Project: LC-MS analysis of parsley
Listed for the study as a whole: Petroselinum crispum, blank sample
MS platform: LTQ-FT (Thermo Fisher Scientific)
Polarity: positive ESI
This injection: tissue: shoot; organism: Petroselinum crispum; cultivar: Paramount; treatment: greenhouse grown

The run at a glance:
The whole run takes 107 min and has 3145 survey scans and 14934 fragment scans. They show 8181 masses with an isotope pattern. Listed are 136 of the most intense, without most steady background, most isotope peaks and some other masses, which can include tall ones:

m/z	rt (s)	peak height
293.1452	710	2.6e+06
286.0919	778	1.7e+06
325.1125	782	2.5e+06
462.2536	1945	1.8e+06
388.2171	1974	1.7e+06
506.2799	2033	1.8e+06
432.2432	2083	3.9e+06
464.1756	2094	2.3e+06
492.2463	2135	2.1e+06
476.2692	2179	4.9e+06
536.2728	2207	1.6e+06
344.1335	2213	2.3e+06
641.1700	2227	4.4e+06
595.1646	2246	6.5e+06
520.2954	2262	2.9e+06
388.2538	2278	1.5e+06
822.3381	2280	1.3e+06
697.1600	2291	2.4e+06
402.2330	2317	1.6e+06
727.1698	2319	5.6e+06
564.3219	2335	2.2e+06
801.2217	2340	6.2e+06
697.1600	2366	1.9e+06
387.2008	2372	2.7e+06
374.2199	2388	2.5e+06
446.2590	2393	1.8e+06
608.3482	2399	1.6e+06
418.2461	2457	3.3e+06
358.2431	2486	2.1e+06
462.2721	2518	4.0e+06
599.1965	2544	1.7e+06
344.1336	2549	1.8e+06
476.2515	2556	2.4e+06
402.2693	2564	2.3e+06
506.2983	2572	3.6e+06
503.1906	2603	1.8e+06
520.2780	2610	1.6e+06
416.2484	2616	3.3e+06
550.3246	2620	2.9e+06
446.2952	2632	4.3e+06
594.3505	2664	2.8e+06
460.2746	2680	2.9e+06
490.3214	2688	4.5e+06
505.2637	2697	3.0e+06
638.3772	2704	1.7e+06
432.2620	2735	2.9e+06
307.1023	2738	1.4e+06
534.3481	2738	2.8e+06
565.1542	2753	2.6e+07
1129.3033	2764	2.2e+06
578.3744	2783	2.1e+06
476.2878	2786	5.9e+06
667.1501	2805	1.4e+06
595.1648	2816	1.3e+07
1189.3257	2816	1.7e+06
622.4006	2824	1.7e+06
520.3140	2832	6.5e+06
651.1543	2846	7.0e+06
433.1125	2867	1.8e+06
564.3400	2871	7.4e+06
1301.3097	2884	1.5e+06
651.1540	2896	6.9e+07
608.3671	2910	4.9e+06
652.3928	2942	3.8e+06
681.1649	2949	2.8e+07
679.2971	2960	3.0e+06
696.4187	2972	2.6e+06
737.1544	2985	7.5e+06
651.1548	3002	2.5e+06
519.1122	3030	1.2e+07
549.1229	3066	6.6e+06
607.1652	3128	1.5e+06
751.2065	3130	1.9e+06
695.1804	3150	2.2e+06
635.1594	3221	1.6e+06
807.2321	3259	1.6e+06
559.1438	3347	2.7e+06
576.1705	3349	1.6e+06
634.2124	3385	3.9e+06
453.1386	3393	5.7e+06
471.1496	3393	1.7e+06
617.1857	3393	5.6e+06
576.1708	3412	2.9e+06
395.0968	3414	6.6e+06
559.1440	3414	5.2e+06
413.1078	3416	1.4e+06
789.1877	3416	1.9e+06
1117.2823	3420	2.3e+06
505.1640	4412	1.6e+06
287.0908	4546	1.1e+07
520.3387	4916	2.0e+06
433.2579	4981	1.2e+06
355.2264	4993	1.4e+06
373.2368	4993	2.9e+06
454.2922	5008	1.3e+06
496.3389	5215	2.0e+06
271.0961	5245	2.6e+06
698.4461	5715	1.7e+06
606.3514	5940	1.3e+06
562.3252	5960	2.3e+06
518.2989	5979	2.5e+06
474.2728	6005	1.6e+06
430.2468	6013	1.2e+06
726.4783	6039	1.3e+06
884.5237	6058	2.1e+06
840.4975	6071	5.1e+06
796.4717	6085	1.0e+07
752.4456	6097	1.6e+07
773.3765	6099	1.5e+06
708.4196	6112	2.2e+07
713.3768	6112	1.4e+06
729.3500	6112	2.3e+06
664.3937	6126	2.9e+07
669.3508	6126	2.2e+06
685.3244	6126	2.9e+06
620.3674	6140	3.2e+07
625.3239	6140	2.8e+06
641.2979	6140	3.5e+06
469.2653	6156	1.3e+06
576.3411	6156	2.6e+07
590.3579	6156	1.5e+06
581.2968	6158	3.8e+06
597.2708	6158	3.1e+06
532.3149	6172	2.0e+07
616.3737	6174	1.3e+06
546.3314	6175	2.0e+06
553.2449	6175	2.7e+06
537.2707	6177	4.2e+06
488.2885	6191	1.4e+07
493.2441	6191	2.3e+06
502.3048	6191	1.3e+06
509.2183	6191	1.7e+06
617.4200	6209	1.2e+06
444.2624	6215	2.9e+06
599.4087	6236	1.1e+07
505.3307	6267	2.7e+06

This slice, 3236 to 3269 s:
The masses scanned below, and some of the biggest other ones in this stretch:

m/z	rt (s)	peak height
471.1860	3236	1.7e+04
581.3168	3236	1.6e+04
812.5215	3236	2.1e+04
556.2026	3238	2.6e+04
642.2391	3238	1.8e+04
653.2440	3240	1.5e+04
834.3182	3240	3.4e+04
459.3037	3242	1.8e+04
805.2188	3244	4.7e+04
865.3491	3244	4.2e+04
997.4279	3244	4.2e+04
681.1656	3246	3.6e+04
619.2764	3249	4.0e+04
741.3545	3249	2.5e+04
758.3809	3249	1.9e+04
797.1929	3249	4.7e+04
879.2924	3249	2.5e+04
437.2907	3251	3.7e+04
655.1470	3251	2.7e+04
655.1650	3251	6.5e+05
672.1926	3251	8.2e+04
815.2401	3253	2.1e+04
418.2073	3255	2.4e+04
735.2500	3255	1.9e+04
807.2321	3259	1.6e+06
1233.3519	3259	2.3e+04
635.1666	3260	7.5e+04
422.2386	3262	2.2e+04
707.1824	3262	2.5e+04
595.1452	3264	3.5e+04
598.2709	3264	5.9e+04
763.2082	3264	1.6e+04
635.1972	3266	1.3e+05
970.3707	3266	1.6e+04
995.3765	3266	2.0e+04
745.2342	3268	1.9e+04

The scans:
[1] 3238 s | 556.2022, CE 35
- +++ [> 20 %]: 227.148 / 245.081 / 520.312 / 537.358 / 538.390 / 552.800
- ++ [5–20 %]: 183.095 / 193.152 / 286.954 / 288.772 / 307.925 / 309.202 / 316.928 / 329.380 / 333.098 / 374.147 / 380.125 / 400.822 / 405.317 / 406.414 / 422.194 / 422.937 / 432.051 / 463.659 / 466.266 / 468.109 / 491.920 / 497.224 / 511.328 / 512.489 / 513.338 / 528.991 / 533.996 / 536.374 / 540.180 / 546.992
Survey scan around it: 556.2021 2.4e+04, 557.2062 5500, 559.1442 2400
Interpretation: Ion formula probably C25H34NO13+. Some main peaks are unassigned, so the spectrum may be mixed.

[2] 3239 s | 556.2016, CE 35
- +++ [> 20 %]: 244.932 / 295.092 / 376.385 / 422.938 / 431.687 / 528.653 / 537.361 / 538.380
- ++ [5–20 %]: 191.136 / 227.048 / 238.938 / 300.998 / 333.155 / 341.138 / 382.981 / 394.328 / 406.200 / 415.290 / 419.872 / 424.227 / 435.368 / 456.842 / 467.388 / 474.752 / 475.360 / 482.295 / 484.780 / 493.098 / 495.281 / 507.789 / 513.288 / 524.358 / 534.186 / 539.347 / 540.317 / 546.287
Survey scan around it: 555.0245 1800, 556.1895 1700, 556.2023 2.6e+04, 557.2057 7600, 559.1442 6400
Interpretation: Ion formula probably C25H34NO13+. A better scan would help confirm this. Some main peaks are unassigned, so the spectrum may be mixed.

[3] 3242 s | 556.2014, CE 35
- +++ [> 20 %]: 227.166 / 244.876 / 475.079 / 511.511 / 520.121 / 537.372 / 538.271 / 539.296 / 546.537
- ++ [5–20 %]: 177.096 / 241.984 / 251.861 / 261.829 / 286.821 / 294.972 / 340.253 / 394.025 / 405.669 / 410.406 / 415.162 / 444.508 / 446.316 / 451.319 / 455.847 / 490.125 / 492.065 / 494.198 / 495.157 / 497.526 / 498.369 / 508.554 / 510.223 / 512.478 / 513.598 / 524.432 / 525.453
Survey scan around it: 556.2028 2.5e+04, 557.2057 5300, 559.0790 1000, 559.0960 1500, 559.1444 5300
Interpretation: Ion formula probably C25H34NO13+. A better scan would help confirm this. Some main peaks are unassigned, so the spectrum may be mixed.

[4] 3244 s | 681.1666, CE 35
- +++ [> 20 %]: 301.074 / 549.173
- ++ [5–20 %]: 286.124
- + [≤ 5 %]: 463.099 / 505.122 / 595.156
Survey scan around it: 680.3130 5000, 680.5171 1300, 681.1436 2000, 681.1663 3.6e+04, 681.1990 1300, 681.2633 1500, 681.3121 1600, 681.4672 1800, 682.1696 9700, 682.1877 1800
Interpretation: The ion is C30H33O18+. A better scan would help confirm this.

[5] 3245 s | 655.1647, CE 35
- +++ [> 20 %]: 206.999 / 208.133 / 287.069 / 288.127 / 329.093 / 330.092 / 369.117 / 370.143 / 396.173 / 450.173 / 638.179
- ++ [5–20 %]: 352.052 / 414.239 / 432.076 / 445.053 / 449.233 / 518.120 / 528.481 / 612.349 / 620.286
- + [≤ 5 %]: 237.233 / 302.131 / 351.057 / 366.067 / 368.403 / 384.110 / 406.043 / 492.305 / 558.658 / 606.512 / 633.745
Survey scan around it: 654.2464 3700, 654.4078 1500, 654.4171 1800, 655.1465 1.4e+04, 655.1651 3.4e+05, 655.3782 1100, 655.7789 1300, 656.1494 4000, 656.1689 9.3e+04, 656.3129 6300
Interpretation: Ion formula probably C32H31O15+. A better scan would help confirm this.

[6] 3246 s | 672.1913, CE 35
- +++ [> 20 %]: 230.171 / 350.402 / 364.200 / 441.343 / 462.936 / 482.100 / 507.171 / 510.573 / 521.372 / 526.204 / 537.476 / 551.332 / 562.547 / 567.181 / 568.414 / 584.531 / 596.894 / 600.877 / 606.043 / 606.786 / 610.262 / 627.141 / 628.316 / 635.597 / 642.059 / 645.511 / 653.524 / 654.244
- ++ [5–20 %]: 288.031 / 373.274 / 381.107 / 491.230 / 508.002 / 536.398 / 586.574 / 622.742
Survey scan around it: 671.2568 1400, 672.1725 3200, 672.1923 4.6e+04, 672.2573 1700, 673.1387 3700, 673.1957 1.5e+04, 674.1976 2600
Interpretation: Ion formula probably C32H34NO15+. Another ion of the same compound would help confirm this. Some main peaks are unassigned, so the spectrum may be mixed.

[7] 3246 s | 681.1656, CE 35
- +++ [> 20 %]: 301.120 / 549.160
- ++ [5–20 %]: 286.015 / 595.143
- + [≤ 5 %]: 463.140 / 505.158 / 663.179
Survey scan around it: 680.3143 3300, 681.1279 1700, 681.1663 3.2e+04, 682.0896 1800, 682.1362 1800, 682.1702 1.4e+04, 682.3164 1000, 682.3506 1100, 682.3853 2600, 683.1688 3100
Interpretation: The ion is C30H33O18+. A better scan would help confirm this.

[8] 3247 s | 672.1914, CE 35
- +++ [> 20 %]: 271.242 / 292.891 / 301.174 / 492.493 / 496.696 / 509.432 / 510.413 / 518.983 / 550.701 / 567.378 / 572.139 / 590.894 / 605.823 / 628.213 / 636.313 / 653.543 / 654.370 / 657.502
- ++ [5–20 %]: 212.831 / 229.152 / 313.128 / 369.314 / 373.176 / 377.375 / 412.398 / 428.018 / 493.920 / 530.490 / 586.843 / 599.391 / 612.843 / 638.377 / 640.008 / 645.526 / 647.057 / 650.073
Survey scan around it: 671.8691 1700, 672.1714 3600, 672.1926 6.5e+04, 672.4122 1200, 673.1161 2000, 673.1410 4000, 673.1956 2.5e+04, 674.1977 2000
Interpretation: Ion formula probably C32H34NO15+. Another ion of the same compound would help confirm this. Some main peaks are unassigned, so the spectrum may be mixed.

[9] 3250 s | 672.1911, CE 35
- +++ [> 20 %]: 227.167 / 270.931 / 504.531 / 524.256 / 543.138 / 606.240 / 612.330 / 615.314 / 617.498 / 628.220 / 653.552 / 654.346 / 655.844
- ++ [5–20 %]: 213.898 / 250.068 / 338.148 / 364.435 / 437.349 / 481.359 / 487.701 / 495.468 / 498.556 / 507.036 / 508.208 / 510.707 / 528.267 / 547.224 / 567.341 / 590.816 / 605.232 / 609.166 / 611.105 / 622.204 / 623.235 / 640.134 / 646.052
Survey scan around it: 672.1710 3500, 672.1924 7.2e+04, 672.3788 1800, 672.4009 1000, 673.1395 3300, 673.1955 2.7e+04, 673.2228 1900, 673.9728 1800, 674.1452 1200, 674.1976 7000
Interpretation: Ion formula probably C32H34NO15+. Another ion of the same compound would help confirm this. Some main peaks are unassigned, so the spectrum may be mixed.

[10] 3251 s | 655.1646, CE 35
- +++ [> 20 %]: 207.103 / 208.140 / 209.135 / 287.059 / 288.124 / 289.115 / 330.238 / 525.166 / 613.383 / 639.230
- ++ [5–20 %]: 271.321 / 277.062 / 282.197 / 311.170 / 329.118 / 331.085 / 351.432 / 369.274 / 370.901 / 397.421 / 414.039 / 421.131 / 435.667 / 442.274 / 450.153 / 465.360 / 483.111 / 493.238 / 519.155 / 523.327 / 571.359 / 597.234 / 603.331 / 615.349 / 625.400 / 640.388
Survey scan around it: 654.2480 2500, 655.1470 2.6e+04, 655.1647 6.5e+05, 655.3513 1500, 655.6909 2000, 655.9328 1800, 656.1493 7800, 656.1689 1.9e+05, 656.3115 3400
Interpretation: Ion formula probably C32H31O15+. A better scan would help confirm this. Some main peaks are unassigned, so the spectrum may be mixed.

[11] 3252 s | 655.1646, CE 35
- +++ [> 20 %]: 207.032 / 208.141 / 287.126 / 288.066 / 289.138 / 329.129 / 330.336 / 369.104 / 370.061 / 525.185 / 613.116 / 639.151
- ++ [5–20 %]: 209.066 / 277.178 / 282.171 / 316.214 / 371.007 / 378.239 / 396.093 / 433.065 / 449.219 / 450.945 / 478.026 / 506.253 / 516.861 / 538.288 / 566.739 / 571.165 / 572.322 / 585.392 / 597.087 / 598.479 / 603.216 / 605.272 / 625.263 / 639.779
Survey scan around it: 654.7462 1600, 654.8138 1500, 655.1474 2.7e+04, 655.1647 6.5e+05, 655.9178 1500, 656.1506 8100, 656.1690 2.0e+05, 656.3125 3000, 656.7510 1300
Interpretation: Ion formula probably C32H31O15+. A better scan would help confirm this. Some main peaks are unassigned, so the spectrum may be mixed.

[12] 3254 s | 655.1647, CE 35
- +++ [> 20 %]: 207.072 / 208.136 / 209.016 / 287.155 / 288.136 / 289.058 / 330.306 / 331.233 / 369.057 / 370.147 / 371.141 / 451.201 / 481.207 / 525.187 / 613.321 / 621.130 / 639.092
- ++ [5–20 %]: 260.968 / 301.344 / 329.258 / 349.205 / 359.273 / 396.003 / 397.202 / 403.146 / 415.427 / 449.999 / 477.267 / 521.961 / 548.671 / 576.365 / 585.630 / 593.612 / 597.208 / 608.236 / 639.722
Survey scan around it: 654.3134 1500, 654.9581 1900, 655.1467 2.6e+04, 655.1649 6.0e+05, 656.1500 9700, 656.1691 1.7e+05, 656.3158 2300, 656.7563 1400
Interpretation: Ion formula probably C32H31O15+. A better scan would help confirm this. Some main peaks are unassigned, so the spectrum may be mixed.

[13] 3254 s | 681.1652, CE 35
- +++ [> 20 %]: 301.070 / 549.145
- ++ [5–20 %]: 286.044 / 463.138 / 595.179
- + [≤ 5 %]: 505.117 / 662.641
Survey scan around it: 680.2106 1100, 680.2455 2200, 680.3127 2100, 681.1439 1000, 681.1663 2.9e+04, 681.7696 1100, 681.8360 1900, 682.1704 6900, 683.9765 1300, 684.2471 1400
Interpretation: Ion C30H33O18+, likely [M+H]+ of C30H32O18; structure open. A better scan would help confirm this.
Peaks: m/z 301.070 C16H13O6+ | m/z 463.138 C26H23O8+ | m/z 549.145 C22H29O16+

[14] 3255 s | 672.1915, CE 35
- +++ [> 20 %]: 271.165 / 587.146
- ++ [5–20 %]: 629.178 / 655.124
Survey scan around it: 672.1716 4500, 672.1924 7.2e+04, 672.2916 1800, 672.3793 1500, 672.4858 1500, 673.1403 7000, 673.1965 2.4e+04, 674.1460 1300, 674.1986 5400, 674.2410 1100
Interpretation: Ion formula probably C32H34NO15+. Another ion of the same compound would help confirm this. Some main peaks are unassigned, so the spectrum may be mixed.

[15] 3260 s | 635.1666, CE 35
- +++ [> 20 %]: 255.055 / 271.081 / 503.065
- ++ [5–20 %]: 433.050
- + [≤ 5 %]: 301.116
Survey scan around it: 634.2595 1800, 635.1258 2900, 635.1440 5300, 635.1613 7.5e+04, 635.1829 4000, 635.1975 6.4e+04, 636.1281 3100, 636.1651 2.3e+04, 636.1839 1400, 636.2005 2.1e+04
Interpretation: Candidate ion formulas, none certain: C30H32N2NaO10S+ 0.11. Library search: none. The spectrum may be mixed.

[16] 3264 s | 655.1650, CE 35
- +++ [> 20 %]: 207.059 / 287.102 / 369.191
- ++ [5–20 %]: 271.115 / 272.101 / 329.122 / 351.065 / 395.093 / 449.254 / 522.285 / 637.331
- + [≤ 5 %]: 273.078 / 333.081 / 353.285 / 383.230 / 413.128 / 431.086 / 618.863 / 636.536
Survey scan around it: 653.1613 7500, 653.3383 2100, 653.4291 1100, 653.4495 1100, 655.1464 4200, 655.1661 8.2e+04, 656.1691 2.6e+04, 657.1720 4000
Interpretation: Ion formula probably C32H31O15+. A better scan would help confirm this. Some main peaks are unassigned, so the spectrum may be mixed.

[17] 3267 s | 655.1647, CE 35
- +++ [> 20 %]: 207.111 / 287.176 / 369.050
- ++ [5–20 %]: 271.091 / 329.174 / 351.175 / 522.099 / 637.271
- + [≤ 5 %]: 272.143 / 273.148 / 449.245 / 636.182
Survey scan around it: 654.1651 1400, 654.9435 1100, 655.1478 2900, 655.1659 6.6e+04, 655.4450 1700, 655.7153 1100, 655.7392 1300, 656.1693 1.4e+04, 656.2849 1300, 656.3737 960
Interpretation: Ion formula probably C32H31O15+. A better scan would help confirm this. Some main peaks are unassigned, so the spectrum may be mixed.

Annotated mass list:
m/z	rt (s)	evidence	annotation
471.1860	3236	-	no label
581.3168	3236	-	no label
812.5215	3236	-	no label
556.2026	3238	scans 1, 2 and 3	tentatively C25H34NO13+ (the spectrum may be mixed)
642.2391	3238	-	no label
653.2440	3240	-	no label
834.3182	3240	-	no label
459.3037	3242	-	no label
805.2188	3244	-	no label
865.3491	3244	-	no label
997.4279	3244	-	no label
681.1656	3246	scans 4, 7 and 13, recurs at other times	probably C30H32O18 [M+H]+ (perhaps background, or a peak's tail)
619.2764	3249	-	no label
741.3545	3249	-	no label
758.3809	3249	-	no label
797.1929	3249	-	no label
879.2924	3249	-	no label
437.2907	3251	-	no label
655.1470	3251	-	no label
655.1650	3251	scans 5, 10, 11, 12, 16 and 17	tentatively C32H31O15+
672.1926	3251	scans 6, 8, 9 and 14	tentatively C32H34NO15+ (the spectrum may be mixed)
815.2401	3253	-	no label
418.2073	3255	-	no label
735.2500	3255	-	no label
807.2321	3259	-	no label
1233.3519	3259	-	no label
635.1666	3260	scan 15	no label
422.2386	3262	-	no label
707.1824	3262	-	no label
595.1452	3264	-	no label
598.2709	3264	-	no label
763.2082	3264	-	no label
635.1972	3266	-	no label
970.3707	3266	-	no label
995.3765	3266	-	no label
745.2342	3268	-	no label